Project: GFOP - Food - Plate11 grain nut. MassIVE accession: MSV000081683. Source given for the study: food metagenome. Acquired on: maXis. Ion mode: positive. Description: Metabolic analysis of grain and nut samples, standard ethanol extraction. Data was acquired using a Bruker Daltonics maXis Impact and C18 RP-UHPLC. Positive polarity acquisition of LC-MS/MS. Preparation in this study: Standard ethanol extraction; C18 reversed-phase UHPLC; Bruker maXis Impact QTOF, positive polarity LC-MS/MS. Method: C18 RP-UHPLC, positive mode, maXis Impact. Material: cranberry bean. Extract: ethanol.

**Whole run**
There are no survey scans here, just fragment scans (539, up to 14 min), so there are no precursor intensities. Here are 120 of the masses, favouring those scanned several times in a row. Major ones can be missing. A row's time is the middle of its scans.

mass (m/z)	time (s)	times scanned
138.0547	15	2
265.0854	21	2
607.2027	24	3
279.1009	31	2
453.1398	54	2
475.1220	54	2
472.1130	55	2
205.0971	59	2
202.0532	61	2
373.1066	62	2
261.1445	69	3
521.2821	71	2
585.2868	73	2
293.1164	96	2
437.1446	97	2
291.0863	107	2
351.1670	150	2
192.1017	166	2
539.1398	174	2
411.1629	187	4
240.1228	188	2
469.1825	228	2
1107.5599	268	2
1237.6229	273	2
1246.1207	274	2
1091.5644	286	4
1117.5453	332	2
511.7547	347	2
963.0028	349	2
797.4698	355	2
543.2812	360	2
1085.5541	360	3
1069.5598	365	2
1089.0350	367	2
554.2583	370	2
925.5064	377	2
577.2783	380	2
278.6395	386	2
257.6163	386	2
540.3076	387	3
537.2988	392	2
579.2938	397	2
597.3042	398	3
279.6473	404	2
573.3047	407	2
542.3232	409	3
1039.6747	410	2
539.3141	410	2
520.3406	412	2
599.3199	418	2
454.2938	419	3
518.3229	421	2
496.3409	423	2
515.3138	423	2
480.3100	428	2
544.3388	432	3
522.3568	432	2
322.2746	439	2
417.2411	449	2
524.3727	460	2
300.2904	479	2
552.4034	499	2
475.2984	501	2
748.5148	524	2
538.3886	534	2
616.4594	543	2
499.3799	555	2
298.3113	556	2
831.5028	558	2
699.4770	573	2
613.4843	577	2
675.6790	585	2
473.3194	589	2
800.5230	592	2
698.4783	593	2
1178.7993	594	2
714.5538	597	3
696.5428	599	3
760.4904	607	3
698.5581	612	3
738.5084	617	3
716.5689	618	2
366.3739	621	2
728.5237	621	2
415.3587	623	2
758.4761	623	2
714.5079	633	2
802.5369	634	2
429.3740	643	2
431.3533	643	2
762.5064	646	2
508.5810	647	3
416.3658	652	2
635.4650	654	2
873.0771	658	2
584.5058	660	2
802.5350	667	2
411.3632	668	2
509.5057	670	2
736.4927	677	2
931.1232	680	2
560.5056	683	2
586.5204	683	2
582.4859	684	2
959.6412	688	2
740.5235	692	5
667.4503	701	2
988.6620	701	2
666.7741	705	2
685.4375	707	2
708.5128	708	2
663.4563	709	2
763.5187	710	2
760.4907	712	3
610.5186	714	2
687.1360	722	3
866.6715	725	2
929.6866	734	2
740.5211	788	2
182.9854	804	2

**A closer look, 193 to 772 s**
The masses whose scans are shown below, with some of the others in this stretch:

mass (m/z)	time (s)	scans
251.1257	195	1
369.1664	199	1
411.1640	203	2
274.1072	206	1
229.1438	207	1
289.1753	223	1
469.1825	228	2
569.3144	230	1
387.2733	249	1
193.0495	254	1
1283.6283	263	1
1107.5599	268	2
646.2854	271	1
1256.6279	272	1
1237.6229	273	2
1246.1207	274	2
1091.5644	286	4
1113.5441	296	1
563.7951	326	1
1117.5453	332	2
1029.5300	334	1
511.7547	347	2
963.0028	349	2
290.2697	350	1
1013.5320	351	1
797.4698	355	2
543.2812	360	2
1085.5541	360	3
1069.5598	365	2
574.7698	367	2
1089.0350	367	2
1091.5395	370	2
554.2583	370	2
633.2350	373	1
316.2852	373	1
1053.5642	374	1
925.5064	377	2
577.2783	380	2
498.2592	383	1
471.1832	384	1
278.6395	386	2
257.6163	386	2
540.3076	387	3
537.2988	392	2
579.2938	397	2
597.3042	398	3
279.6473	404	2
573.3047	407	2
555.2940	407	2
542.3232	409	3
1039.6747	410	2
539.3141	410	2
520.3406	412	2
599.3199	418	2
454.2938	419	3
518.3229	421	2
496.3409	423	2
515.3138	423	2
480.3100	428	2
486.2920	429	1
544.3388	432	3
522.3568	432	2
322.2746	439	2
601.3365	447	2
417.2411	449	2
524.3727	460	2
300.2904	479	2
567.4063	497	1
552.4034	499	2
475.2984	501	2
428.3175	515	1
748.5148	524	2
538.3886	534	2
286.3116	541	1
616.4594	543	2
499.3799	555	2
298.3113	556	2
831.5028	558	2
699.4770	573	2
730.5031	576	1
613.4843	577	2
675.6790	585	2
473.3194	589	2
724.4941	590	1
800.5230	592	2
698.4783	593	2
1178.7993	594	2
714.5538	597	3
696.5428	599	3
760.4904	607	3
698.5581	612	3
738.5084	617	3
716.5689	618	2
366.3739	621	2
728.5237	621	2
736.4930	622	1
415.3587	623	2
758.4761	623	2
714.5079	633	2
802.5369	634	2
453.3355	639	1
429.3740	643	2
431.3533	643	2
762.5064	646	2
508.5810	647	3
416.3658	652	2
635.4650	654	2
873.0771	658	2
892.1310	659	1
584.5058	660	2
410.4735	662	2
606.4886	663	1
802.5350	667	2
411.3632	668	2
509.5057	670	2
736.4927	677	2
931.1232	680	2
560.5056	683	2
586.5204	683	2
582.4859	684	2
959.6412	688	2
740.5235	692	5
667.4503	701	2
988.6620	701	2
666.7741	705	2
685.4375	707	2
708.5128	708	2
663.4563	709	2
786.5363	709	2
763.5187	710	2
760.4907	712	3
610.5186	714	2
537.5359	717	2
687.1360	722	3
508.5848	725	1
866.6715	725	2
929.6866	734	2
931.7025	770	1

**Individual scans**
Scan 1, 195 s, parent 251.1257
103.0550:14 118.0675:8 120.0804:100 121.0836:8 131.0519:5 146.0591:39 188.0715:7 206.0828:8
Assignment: By mass alone: 120.0804 C8H10N+.

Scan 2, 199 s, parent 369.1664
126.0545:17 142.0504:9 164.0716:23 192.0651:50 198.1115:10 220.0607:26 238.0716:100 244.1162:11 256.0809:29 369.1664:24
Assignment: Fragments: 238.0716 C11H12NO5+, 192.0651 C10H10NO3+. Ion C17H25N2O7+, likely [M+H]+ of C17H24N2O7; structure open. Estimated probability 0.86.

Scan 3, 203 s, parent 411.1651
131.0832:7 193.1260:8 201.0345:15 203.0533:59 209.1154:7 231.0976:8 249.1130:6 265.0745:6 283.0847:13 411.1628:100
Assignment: Ion C18H28NaO9+, likely [M+Na]+ of C18H28O9; structure open. This scan alone may not settle the call. Estimated probability 0.92.
Ranked candidates for C18H28O9 [M+Na]+: beta-Glucopyranosyl-11-hydroxyjasmonic acid, CC(C=CCC1C(=O)CCC1CC(=O)O)OC1OC(CO)C(O)C(O)C1O: 9%; CC=CC(CC1C(=O)CCC1CC(=O)O)OC1OC(CO)C(O)C(O)C1O: 7%; other: 84%

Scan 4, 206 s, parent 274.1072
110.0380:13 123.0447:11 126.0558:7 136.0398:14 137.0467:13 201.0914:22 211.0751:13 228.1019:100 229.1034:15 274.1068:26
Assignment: Fragment formulas: 228.1019 C14H14NO2+, 201.0914 C13H13O2+, 136.0398 C7H6NO2+. Ion C15H16NO4+, likely [M+H]+ of C15H15NO4; structure open. Estimated probability 0.94.
Ranked candidates for C15H15NO4 [M+H]+: 2-(3,4-dihydroxyanilino)-3-phenylpropanoic acid, O=C(O)C(Cc1ccccc1)Nc1ccc(O)c(O)c1: 11%; O=C(O)C(Cc1ccccc1)Nc1cc(O)cc(O)c1 (in silico): 6%; other: 83%

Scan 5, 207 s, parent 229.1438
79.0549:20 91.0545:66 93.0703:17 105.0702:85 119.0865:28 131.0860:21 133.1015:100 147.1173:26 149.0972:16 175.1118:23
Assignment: Fragment formulas: 175.1118 C12H15O+, 147.1173 C11H15+, 133.1015 C10H13+, 119.0865 C9H11+, 105.0702 C8H9+, 91.0545 C7H7+. Ion C12H21O4+, likely [M+H]+ of C12H20O4; structure open. Estimated probability 0.89.

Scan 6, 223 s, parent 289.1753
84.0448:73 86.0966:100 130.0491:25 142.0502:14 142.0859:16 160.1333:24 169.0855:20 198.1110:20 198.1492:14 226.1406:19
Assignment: Assigned product ions: 160.1333 C8H18NO2+, 86.0966 C5H12N+, 84.0448 C4H6NO+. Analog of gamma-Glutamylleucine (CC(C)CC(NC(=O)CCC(N)C(=O)O)C(=O)O); mass difference +28.0313, +C2H4. Formula C13H24N2O5, [M+H]+. The scaffold is a hypothesis.

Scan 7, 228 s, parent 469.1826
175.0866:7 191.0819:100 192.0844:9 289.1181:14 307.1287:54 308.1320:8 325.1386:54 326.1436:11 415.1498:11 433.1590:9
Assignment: Assigned product ions: 433.1590 C21H25N2O8+, 415.1498 C21H23N2O7+, 325.1386 C15H21N2O6+, 307.1287 C15H19N2O5+, 289.1181 C15H17N2O4+, 191.0819 C10H11N2O2+. Ion formula probably C21H29N2O10+. Estimated probability 0.85.

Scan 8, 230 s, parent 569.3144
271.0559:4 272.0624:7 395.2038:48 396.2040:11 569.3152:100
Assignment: Ion formula C24H50NaO13+; adduct and structure open. This ion alone may not settle the call.

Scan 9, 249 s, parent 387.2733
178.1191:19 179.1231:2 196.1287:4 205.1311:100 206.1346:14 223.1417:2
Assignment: Ion formula C20H36N4NaO2+; adduct and structure open. Estimated probability 0.98.

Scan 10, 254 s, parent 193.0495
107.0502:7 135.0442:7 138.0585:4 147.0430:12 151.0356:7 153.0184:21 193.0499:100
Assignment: [M+H]+ of C10H8O4; a weak lead is Noreugenin, Cc1cc(=O)c2c(O)cc(O)cc2o1 or something close to it. Estimated probability 0.54.
Ranked candidates for C10H8O4 [M+H]+: Noreugenin, Cc1cc(=O)c2c(O)cc(O)cc2o1: 47%; 2,7-dimethylpyrano[2,3-b]pyran-4,5-dione, Cc1cc(=O)c2c(=O)cc(C)oc2o1: 4%; other: 49%

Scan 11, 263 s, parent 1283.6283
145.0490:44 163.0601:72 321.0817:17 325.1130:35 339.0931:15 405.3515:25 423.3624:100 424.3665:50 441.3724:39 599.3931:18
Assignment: Fragments: 423.3624 C30H47O+, 163.0601 C6H11O5+, 145.0490 C6H9O4+. Ion formula C60H99O29+; adduct and structure open. Estimated probability 0.99.

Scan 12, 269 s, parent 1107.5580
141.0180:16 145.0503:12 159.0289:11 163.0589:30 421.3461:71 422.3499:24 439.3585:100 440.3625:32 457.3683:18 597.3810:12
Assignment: Peaks explained: 439.3585 C30H47O2+, 421.3461 C30H45O+. C53H86O24, [M+H]+: CC1(C)CC2C3=CCC4C5(C)CCC(OC6OC(C(=O)O)C(O)C(O)C6OC6OC(CO)C(O)C(O)C6O)C(C)(CO)C5CCC4(C)C3(C)CCC2(C)C(OC2OCC(O)C(OC3OC(CO)C(O)C(O)C3O)C2O)C1O or an isomer (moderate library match).

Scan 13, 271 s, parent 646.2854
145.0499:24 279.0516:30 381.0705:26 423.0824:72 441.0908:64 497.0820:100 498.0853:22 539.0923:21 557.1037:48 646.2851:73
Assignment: Unassigned.

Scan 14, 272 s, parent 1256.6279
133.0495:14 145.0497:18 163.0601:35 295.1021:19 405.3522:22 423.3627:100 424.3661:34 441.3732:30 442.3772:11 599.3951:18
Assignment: Assigned ions: 441.3732 C30H49O2+, 423.3627 C30H47O+, 405.3522 C30H45+, 295.1021 C11H19O9+, 163.0601 C6H11O5+, 145.0497 C6H9O4+. [M+NH4]+ of C58H94O28; a weak lead is CC1(C)CC2C3=CCC4C5(C)CCC(OC6OC(C(=O)O)C(O)C(O)C6OC6OC(CO)C(O)C(O)C6OC6OC(CO)C(O)C(O)C6O)C(C)(CO)C5CCC4(C)C3(C)CCC2(C)C(OC2OCC(O)C(OC3OCC(O)C(O)C3O)C2O)C1O or something close to it. Estimated probability 0.51.

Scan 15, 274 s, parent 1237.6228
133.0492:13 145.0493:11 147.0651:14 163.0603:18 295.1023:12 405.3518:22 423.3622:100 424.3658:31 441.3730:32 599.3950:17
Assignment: Fragment formulas: 441.3730 C30H49O2+, 423.3622 C30H47O+. Ion C59H97O27+, likely [M+H]+ of C59H96O27; structure open. Estimated probability 0.96.
Ranked candidates for C59H96O27 [M+H]+: CC1OC(OC2C(OC3C(C(=O)O)OC(OC4CCC5(C)C(CCC6(C)C5CCC57OCC8(CCC(C)(C)CC85)C(O)CC67C)C4(C)C)C(OC4OC(CO)C(OC5OC(CO)C(O)C5O)C(O)C4O)C3O)OC(CO)C(O)C2O)C(O)C(O)C1O: 7%; CC1OC(OC2C(OC3C(O)C(C(=O)O)OC(OC4CCC5(C)C(CCC6(C)C5CCC57OCC8(CCC(C)(C)CC85)C(O)CC67C)C4(C)C)C3OC3OC(CO)C(OC4OCC(O)C(O)C4O)C(O)C3O)OC(CO)C(O)C2O)C(O)C(O)C1O: 6%; CC1OC(OC2C(OC3C(OC4CCC5(C)C(CCC6(C)C5CC=C5C7CC(C)(C)CC(OC8OCC(O)C(O)C8OC8OC(CO)C(O)C(O)C8O)C7(C)CCC56C)C4(C)CO)OC(C(=O)O)C(O)C3O)OC(CO)C(O)C2O)C(O)C(O)C1O: 4%; other: 83%

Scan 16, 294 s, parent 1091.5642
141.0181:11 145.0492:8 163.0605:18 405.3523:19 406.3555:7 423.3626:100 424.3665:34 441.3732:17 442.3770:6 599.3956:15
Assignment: Fragments: 423.3626 C30H47O+, 405.3523 C30H45+. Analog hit: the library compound | CC1(C)CC2C3=CCC4C5(C)CCC(OC6OC(C(=O)O)C(O)C(O)C6OC6OC(CO)C(O)C(O)C6O)C(C)(CO)C5CCC4(C)C3(C)CCC2(C)C(OC2OCC(O)C(OC3OC(CO)C(O)C(O)C3O)C2O)C1O | [M+H]+ | delta -15.9949 | -O. Formula C53H86O23, [M+H]+. The link is tentative.

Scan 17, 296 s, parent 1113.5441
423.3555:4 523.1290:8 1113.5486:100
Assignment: Ion formula C53H86NaO23+; adduct and structure open. This ion alone may not settle the call.

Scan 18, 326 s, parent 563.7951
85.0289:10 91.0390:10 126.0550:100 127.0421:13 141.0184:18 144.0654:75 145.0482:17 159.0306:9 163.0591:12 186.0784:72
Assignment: By mass alone: 144.0654 C6H10NO3+, 91.0390 C3H7O3+, 85.0289 C4H5O2+.

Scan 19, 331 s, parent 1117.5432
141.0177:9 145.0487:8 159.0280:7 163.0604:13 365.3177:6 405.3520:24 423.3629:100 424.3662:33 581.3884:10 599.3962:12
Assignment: Fragments: 423.3629 C30H47O+, 405.3520 C30H45+, 163.0604 C6H11O5+, 141.0177 C6H5O4+. Ion formula C54H85O24+; adduct and structure open. Estimated probability 0.98. Class: Prenol lipids.

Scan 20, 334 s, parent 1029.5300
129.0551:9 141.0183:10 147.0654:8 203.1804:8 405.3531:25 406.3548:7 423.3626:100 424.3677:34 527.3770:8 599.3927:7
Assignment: Fragments: 423.3626 C30H47O+, 405.3531 C30H45+, 141.0183 C6H5O4+. Likely Pisumsaponin I, CC1OC(OC2C(OC3C(OC4CCC5(C)C(CCC6(C)C5CC=C5C7CC(C)(C)CC(OC(=O)CC(=O)O)C7(C)CCC56C)C4(C)CO)OC(C(=O)O)C(O)C3O)OC(CO)C(O)C2O)C(O)C(O)C1O or a close isomer (C51H80O21, [M+H]+). Estimated probability 0.80. Class: Prenol lipids.
Ranked candidates for C51H80O21 [M+H]+: Pisumsaponin I, CC1OC(OC2C(OC3C(OC4CCC5(C)C(CCC6(C)C5CC=C5C7CC(C)(C)CC(OC(=O)CC(=O)O)C7(C)CCC56C)C4(C)CO)OC(C(=O)O)C(O)C3O)OC(CO)C(O)C2O)C(O)C(O)C1O: 8%; 3-(4'O-Malonyl)Rha(1-2)Gal(1-2)GluA-Soyasaponenol B( NMR), CC1OC(OC2C(OC3C(OC4CCC5(C)C(CCC6(C)C5CC=C5C7CC(C)(C)CC(O)C7(C)CCC56C)C4(C)CO)OC(C(=O)O)C(O)C3O)OC(CO)C(O)C2O)C(O)C(O)C1OC(=O)CC(=O)O: 6%; other: 86%

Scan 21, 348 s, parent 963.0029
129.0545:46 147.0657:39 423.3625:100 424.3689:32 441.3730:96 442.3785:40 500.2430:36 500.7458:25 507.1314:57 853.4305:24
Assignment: No confident match or formula.

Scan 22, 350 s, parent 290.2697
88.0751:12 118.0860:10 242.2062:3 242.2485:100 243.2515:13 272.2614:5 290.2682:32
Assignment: Fragments: 242.2485 C15H32NO+, 118.0860 C5H12NO2+, 88.0751 C4H10NO+. Ion C16H36NO3+, likely [M+H]+ of C16H35NO3; structure open. Estimated probability 0.81. Class: Organonitrogen compounds.
Ranked candidates for C16H35NO3 [M+H]+: N,N-bis(2-hydroxyethyl)dodecan-1-amine oxide, CCCCCCCCCCCC[N+]([O-])(CCO)CCO: 46%; other: 54%

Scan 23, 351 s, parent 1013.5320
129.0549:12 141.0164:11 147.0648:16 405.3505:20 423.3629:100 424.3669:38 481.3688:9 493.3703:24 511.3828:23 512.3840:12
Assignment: Fragments: 511.3828 C26H55O9+, 493.3703 C33H49O3+, 423.3629 C30H47O+, 405.3505 C30H45+, 147.0648 C6H11O4+, 129.0549 C6H9O3+. Ion C51H81O20+, likely [M+H]+ of C51H80O20; structure open. Estimated probability 0.80.
Ranked candidates for C51H80O20 [M+H]+: CC1OC(OC2C(OC3C(OC4CCC5(C)C(CCC6(C)C5CC=C5C7CC(C)(C)CC(OC=CC(=O)O)C7(C)CCC56C)C4(C)CO)OC(C(=O)O)C(O)C3O)OC(CO)C(O)C2O)C(O)C(O)C1O: 45%; other: 55%

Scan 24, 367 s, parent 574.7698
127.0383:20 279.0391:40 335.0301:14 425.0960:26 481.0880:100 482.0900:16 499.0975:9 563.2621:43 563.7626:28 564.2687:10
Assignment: Unassigned.

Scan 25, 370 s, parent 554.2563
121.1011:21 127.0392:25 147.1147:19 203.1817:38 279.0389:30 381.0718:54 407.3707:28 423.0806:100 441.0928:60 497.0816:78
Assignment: By mass alone: 121.1011 C9H13+.

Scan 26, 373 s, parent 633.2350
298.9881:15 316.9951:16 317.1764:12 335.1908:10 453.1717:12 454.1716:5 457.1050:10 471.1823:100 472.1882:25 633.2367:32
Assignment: Mass differences fit C6H10O5 to 471.1823, C6H12O6 to 453.1717.

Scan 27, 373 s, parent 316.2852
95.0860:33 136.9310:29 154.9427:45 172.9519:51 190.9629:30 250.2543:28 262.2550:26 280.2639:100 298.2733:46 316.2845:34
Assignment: Ion formula C18H38NO3+; adduct and structure open.

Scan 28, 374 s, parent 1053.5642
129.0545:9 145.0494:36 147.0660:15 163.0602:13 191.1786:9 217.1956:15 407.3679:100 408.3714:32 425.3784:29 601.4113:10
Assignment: [M+H-2H2O]+ of C54H88O22; a weak lead is CC1OC(OC2C(OC3C(OC4CCC5(C)C(CCC6(C)C5CC=C5C7CC(C)(C)CC(O)C7(C)CCC56C)C4(C)C)OC(C(=O)O)C(O)C3O)OC(CO)C(O)C2OC2OC(CO)C(O)C(O)C2O)C(O)C(O)C1O or something close to it. Estimated probability 0.51.
Ranked candidates for C54H88O22 [M+H-2H2O]+: CC1OC(OC2C(OC3C(OC4CCC5(C)C(CCC6(C)C5CC=C5C7CC(C)(C)CC(O)C7(C)CCC56C)C4(C)C)OC(C(=O)O)C(O)C3O)OC(CO)C(O)C2OC2OC(CO)C(O)C(O)C2O)C(O)C(O)C1O: 8%; CC1OC(OC2C(OC3C(OC4CCC5(C)C(CCC6(C)C5CC=C5C7CC(C)(C)CC(OC8OC(CO)C(O)C(O)C8O)C7(C)CCC56C)C4(C)C)OC(C(=O)O)C(O)C3O)OC(CO)C(O)C2O)C(O)C(O)C1O: 5%; other: 87%

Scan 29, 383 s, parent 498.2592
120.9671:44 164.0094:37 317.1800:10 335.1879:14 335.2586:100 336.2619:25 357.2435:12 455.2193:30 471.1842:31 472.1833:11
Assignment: Assigned product ions: 335.2586 C21H35O3+, 164.0094 C2H8NNaO4P+. A weak lead: LPE 18:3, C23H42NO7P, [M+Na]+. Estimated probability 0.66.

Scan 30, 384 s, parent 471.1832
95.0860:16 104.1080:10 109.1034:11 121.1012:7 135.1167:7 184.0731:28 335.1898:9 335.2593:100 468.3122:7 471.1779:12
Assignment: By mass alone: 135.1167 C10H15+, 121.1012 C9H13+, 104.1080 C5H14NO+, 95.0860 C7H11+.

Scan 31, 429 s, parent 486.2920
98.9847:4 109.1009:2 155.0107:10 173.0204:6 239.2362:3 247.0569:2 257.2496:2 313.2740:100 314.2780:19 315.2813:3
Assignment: Probably LPG 16:0, C22H45O9P, as [M+H]+. The selected precursor is its M+1 isotope peak. Estimated probability 0.79.

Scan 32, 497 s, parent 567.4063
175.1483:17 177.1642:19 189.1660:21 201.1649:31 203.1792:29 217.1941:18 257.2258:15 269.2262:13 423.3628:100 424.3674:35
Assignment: Fragments: 423.3628 C30H47O+, 217.1941 C16H25+, 203.1792 C15H23+, 201.1649 C15H21+, 177.1642 C13H21+, 175.1483 C13H19+. Ion formula probably C36H55O5+. Estimated probability 0.88.
Ranked candidates for C36H56O6 [M+H-H2O]+: CC1=C(O)C(=O)CC(OC2CC(C)(C)CC3C4=CCC5C6(C)CCC(O)C(C)(CO)C6CCC5(C)C4(C)CCC23C)O1: 14%; other: 86%

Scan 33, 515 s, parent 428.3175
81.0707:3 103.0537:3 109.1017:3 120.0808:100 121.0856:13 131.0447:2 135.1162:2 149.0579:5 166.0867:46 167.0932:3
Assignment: Assigned product ions: 166.0867 C9H12NO2+, 120.0808 C8H10N+. A weak lead: FA 18:2 amide of phenylalanine, C27H41NO3, [M+H]+. Estimated probability 0.67.

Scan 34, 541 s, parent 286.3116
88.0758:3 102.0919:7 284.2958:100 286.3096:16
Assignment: Ion formula C18H40NO+; adduct and structure open. This scan alone may not settle the call.

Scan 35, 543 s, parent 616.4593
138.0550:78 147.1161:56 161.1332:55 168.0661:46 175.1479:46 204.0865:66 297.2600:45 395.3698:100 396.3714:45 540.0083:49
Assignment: Ranked ion formulas (unconfirmed): C37H62NO6+, score 0.45. By mass alone: 168.0661 C8H10NO3+, 161.1332 C12H17+.

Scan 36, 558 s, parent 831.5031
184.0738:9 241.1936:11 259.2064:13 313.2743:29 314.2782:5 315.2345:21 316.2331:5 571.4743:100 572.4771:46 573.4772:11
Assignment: Assigned ions: 571.4743 C37H63O4+, 313.2743 C19H37O3+, 259.2064 C18H27O+. A weak lead: PI 34:4, C43H75O13P, [M+H]+. Estimated probability 0.51.

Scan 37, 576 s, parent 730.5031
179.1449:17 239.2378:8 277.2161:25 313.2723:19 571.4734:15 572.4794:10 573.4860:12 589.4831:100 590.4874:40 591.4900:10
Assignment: Assigned product ions: 589.4831 C37H65O5+, 571.4734 C37H63O4+, 277.2161 C18H29O2+. Probably PE 34:3;O, C39H72NO9P, as [M+H]+. Estimated probability 0.84.

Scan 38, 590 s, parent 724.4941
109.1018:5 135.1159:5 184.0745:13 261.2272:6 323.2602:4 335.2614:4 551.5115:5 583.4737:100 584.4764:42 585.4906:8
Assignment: Assigned product ions: 585.4906 C38H65O4+, 323.2602 C20H35O3+, 184.0745 C5H15NO4P+, 109.1018 C8H13+. Ion formula C40H71NO8P+; adduct and structure open. Estimated probability 1.00.

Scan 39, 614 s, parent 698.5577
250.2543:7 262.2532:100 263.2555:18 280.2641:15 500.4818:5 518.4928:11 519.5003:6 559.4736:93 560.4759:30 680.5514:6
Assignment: Fragments: 518.4928 C34H64NO2+, 280.2641 C18H34NO+, 262.2532 C18H32N+, 250.2543 C17H32N+. A weak lead: HexCer 34:2;O2, C40H75NO8, [M+H]+.

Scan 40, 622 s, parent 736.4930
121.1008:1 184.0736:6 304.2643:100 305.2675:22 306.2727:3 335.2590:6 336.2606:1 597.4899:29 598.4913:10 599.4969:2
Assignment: Assigned ions: 597.4899 C39H65O4+, 335.2590 C21H35O3+, 304.2643 C20H34NO+. Likely LNAPE 36:6|LNAPE 18:3/N-18:3, CCC=CCC=CCC=CCCCCCCCC(=O)NCCOP(=O)(O)OCC(O)COC(=O)CCCCCCCC=CCC=CCC=CCC or a close isomer (C41H70NO8P, [M+H]+). Estimated probability 0.78.

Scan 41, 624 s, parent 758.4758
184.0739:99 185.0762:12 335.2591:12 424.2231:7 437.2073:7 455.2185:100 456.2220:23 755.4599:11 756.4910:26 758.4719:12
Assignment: Elutes with scan 40, and together they fit one molecule, C41H70NO8P, as [M+H]+ there and [M+Na]+ here. So this ion is probably C41H70NNaO8P+.

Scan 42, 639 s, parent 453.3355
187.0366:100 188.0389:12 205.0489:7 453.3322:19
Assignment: Ion formula probably C28H46NaO3+. Estimated probability 0.58.
Ranked candidates for C28H46O3 [M+Na]+: Cc1c(O)cc2c(c1C=O)OC(C)(CCCC(C)CCCC(C)CCCC(C)C)CC2: 11%; Cc1cc(O)c(C=O)c2c1OC(C)(CCCC(C)CCCC(C)CCCC(C)C)CC2: 10%; CC(=O)c1c(O)ccc2c1OC(C)(CCCC(C)CCCC(C)CCCC(C)C)CC2: 6%; CC(=O)c1cc2c(cc1O)OC(C)(CCCC(C)CCCC(C)CCCC(C)C)CC2: 4%; other: 69%

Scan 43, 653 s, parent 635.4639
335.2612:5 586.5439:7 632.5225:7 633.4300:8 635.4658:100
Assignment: Ion formula probably C39H64NaO5+. This scan alone may not settle the call.

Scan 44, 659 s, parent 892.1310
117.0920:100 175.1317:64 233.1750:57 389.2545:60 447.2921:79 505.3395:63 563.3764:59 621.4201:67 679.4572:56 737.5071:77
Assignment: By mass alone: 117.0920 C6H13O2+.

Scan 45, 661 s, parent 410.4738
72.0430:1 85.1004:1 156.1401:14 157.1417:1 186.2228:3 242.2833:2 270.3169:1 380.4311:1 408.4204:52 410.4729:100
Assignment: Ion formula probably C28H60N+. This scan alone may not settle the call.

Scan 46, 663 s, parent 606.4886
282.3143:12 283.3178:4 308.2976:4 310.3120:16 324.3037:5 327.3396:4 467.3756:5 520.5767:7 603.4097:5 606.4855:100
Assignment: Ion C38H65NNaO3+, likely [M+Na]+ of C38H65NO3; structure open. This ion alone may not settle the call. Estimated probability 0.76.

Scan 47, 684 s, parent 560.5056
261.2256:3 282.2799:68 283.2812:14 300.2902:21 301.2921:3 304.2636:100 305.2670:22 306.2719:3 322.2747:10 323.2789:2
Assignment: Assigned product ions: 304.2636 C20H34NO+, 300.2902 C18H38NO2+, 282.2799 C18H36NO+. Ion C36H66NO3+, likely [M+H]+ of C36H65NO3; structure open. Estimated probability 0.88.
Ranked candidates for C36H65NO3 [M+H]+: CCC=CCC=CCC=CCCCCCCCC(=O)NCCOC(=O)CCCCCCCCCCCCCCC (in silico): 14%; CCC=CCC=CCC=CCCCCCCCC(=O)OCCNC(=O)CCCCCCCCCCCCCCC (in silico): 7%; other: 79%

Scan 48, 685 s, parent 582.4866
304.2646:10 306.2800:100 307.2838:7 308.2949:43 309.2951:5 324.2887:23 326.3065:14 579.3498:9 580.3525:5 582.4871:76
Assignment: Comes out with scan 47, and the two masses fit one molecule, C36H65NO3, as [M+H]+ there and [M+Na]+ here. That would make the ion C36H65NNaO3+.

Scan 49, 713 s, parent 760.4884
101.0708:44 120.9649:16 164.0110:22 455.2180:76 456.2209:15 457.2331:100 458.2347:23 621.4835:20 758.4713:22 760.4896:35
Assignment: Ion formula probably C41H72NNaO8P+. Estimated probability 0.61.

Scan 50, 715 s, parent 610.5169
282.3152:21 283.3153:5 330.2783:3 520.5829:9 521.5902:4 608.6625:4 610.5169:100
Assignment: Ion C38H69NNaO3+, likely [M+Na]+ of C38H69NO3; structure open. Estimated probability 0.84. Class: Fatty Acyls. This ion alone may not settle the call.

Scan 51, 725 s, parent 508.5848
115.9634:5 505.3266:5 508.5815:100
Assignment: Ion formula probably C35H74N+. This scan alone may not settle the call.

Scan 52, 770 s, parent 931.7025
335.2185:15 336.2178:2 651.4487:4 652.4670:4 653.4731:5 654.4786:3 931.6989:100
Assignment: Fragments: 653.4731 C39H66NaO6+, 335.2185 C18H32NaO4+. Ion formula probably C57H96NaO8+.

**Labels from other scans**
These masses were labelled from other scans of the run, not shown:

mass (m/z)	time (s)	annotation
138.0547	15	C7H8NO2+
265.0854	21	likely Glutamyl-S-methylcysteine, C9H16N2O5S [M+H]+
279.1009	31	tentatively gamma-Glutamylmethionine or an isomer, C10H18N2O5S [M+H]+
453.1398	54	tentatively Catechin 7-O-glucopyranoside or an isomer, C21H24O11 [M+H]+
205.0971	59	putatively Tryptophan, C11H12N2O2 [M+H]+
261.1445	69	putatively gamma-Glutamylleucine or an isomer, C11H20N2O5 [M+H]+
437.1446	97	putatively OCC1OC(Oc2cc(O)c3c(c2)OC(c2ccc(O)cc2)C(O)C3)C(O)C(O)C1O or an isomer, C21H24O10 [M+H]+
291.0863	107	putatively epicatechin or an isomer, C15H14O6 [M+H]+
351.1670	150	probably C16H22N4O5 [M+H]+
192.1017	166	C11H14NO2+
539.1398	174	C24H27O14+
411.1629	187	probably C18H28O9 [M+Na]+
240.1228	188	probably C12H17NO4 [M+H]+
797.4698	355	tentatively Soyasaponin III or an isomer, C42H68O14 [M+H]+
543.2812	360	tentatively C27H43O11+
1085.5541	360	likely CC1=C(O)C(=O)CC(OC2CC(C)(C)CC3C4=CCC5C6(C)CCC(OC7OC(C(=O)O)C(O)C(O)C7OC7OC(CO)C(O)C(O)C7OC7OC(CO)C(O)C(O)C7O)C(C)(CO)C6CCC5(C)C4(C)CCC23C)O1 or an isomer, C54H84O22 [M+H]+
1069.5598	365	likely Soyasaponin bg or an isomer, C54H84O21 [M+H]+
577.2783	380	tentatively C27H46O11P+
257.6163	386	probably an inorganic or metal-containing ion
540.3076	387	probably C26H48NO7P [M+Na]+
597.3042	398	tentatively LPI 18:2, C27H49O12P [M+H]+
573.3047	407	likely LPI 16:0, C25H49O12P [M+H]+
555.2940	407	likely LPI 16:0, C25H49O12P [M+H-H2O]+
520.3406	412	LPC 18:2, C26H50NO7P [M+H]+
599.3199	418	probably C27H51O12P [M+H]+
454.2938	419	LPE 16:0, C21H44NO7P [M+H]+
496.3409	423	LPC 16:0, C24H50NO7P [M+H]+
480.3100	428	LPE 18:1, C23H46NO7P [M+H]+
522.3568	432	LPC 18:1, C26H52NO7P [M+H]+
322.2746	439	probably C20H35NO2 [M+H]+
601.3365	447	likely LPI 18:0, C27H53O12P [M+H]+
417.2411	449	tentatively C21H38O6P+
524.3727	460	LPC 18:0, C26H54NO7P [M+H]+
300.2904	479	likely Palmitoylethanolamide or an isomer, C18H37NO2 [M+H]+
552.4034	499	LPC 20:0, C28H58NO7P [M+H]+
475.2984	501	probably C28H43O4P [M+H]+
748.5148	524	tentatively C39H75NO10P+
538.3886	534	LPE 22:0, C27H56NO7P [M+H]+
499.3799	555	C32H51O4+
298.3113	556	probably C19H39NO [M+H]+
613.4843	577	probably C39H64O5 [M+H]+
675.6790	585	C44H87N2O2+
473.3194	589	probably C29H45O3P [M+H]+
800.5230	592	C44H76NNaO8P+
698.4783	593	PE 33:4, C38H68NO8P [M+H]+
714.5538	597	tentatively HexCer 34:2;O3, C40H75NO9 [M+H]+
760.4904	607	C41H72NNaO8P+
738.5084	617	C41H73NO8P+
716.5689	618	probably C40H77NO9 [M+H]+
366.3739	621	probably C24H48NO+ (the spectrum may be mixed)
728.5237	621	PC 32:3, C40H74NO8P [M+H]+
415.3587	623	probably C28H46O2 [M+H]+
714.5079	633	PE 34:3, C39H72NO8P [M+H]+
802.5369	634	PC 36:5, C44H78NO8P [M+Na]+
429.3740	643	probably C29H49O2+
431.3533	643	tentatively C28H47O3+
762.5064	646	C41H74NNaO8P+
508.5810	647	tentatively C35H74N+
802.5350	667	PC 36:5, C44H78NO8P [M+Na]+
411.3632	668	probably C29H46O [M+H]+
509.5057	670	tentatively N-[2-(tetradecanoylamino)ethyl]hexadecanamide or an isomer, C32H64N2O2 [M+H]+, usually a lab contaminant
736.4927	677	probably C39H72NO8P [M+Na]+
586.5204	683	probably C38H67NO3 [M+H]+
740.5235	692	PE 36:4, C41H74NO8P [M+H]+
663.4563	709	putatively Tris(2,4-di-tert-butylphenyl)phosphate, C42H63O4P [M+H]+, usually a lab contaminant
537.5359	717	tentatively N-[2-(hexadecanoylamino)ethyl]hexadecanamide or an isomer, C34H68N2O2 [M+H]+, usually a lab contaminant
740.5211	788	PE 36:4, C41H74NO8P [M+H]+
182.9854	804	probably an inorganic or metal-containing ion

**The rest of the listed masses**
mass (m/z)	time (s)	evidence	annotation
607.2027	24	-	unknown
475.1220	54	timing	probably [M+Na]+ of the molecule that gives 453.1398 (tentatively Catechin 7-O-glucopyranoside or an isomer)
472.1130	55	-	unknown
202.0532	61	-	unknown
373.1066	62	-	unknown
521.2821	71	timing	probably [2M+H]+ of the molecule that gives 261.1445 (putatively gamma-Glutamylleucine or an isomer)
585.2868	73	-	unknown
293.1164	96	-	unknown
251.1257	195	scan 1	unknown
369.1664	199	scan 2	probably C17H24N2O7 [M+H]+
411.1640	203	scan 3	probably C18H28O9 [M+Na]+
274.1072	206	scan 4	probably C15H15NO4 [M+H]+
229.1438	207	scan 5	probably C12H20O4 [M+H]+
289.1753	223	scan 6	probably C13H24N2O5 [M+H]+
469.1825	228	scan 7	tentatively C21H29N2O10+
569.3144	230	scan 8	probably C24H50NaO13+
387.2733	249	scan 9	C20H36N4NaO2+
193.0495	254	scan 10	tentatively Noreugenin or an isomer, C10H8O4 [M+H]+
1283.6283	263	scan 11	C60H99O29+
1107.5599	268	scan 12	tentatively CC1(C)CC2C3=CCC4C5(C)CCC(OC6OC(C(=O)O)C(O)C(O)C6OC6OC(CO)C(O)C(O)C6O)C(C)(CO)C5CCC4(C)C3(C)CCC2(C)C(OC2OCC(O)C(OC3OC(CO)C(O)C(O)C3O)C2O)C1O or an isomer, C53H86O24 [M+H]+
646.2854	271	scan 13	unknown
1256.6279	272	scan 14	tentatively CC1(C)CC2C3=CCC4C5(C)CCC(OC6OC(C(=O)O)C(O)C(O)C6OC6OC(CO)C(O)C(O)C6OC6OC(CO)C(O)C(O)C6O)C(C)(CO)C5CCC4(C)C3(C)CCC2(C)C(OC2OCC(O)C(OC3OCC(O)C(O)C3O)C2O)C1O or an isomer, C58H94O28 [M+NH4]+
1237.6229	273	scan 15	probably C59H96O27 [M+H]+
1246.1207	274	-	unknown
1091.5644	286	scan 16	probably C53H86O23 [M+H]+
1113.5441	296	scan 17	probably C53H86NaO23+
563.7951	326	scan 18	unknown
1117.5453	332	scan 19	C54H85O24+
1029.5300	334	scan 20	likely Pisumsaponin I or an isomer, C51H80O21 [M+H]+
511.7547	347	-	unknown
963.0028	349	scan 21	unknown
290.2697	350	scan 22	probably C16H35NO3 [M+H]+
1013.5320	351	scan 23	probably C51H80O20 [M+H]+
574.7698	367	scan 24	unknown
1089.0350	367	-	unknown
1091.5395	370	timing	probably [M+Na]+ of the molecule that gives 1069.5598 (likely Soyasaponin bg or an isomer)
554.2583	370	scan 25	unknown
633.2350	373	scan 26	unknown
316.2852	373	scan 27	probably C18H38NO3+
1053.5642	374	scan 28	tentatively CC1OC(OC2C(OC3C(OC4CCC5(C)C(CCC6(C)C5CC=C5C7CC(C)(C)CC(O)C7(C)CCC56C)C4(C)C)OC(C(=O)O)C(O)C3O)OC(CO)C(O)C2OC2OC(CO)C(O)C(O)C2O)C(O)C(O)C1O or an isomer, C54H88O22 [M+H-2H2O]+
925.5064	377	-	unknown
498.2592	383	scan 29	tentatively LPE 18:3, C23H42NO7P [M+Na]+
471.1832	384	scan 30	unknown
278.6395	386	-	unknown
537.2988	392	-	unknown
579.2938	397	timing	probably [M+H-H2O]+ of the molecule that gives 597.3042 (tentatively LPI 18:2)
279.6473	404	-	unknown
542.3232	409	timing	probably [M+Na]+ of the molecule that gives 520.3406 (LPC 18:2)
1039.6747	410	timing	probably [2M+H]+ of the molecule that gives 520.3406 (LPC 18:2)
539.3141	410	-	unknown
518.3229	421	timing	probably [M+Na]+ of the molecule that gives 496.3409 (LPC 16:0)
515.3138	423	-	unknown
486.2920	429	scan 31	perhaps an isotope peak of C22H46O9P+
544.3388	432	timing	probably [M+Na]+ of the molecule that gives 522.3568 (LPC 18:1)
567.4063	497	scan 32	tentatively C36H55O5+
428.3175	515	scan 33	tentatively FA 18:2 amide of phenylalanine, C27H41NO3 [M+H]+
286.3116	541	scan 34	probably C18H40NO+
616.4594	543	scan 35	unknown
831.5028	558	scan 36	tentatively PI 34:4, C43H75O13P [M+H]+
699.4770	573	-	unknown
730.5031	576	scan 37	likely PE 34:3;O, C39H72NO9P [M+H]+
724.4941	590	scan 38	C40H71NO8P+
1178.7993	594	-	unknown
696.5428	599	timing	probably [M+H-H2O]+ of the molecule that gives 714.5538 (tentatively HexCer 34:2;O3)
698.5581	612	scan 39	tentatively HexCer 34:2;O2, C40H75NO8 [M+H]+
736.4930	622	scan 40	likely LNAPE 36:6|LNAPE 18:3/N-18:3 or an isomer, C41H70NO8P [M+H]+
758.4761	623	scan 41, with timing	probably [M+Na]+ of the molecule that gives 736.4930 (likely LNAPE 36:6|LNAPE 18:3/N-18:3 or an isomer)
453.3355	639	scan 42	tentatively C28H46NaO3+
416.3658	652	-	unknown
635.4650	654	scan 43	tentatively C39H64NaO5+
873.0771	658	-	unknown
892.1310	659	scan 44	unknown
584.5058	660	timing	probably [M+H]+ of the molecule that gives 606.4886 (C38H65NO3)
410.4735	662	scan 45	tentatively C28H60N+
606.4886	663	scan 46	probably C38H65NO3 [M+Na]+
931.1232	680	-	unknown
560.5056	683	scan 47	probably C36H65NO3 [M+H]+
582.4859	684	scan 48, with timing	probably [M+Na]+ of the molecule that gives 560.5056 (C36H65NO3)
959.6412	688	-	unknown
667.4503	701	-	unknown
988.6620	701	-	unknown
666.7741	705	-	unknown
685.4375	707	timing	probably [M+Na]+ of the molecule that gives 663.4563 (putatively Tris(2,4-di-tert-butylphenyl)phosphate), usually a lab contaminant
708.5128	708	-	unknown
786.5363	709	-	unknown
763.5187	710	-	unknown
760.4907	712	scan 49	tentatively C41H72NNaO8P+
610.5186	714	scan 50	probably C38H69NO3 [M+Na]+
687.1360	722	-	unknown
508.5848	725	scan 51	tentatively C35H74N+
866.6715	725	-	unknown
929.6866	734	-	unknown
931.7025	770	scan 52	tentatively C57H96NaO8+

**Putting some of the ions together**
- At 54 s, 2 masses probably come from one molecule, tentatively Catechin 7-O-glucopyranoside or an isomer (C21H24O11): 453.1398 [M+H]+ and 475.1220 [M+Na]+.
- At 69 s, 2 masses probably come from one molecule, putatively gamma-Glutamylleucine or an isomer (C11H20N2O5): 261.1445 [M+H]+ and 521.2821 [2M+H]+.
- At 365 s, 2 masses probably come from one molecule, likely Soyasaponin bg or an isomer (C54H84O21): 1069.5598 [M+H]+ and 1091.5395 [M+Na]+.
- At 398 s, 2 masses probably come from one molecule, tentatively LPI 18:2 (C27H49O12P): 597.3042 [M+H]+ and 579.2938 [M+H-H2O]+.
- At 412 s, 3 masses probably come from one molecule, LPC 18:2 (C26H50NO7P): 520.3406 [M+H]+, 542.3232 [M+Na]+ and 1039.6747 [2M+H]+.
- At 423 s, 2 masses probably come from one molecule, LPC 16:0 (C24H50NO7P): 496.3409 [M+H]+ and 518.3229 [M+Na]+.
- At 432 s, 2 masses probably come from one molecule, LPC 18:1 (C26H52NO7P): 522.3568 [M+H]+ and 544.3388 [M+Na]+.
- At 597 s, 2 masses probably come from one molecule, tentatively HexCer 34:2;O3 (C40H75NO9): 714.5538 [M+H]+ and 696.5428 [M+H-H2O]+.
- At 622 s, 2 masses probably come from one molecule, likely LNAPE 36:6|LNAPE 18:3/N-18:3 or an isomer (C41H70NO8P): 736.4930 [M+H]+ and 758.4761 [M+Na]+.
- At 663 s, 2 masses probably come from one molecule, C38H65NO3: 606.4886 [M+Na]+ and 584.5058 [M+H]+.
- At 683 s, 2 masses probably come from one molecule, C36H65NO3: 560.5056 [M+H]+ and 582.4859 [M+Na]+.
- At 709 s, 2 masses probably come from one molecule, putatively Tris(2,4-di-tert-butylphenyl)phosphate (C42H63O4P), usually a lab contaminant: 663.4563 [M+H]+ and 685.4375 [M+Na]+.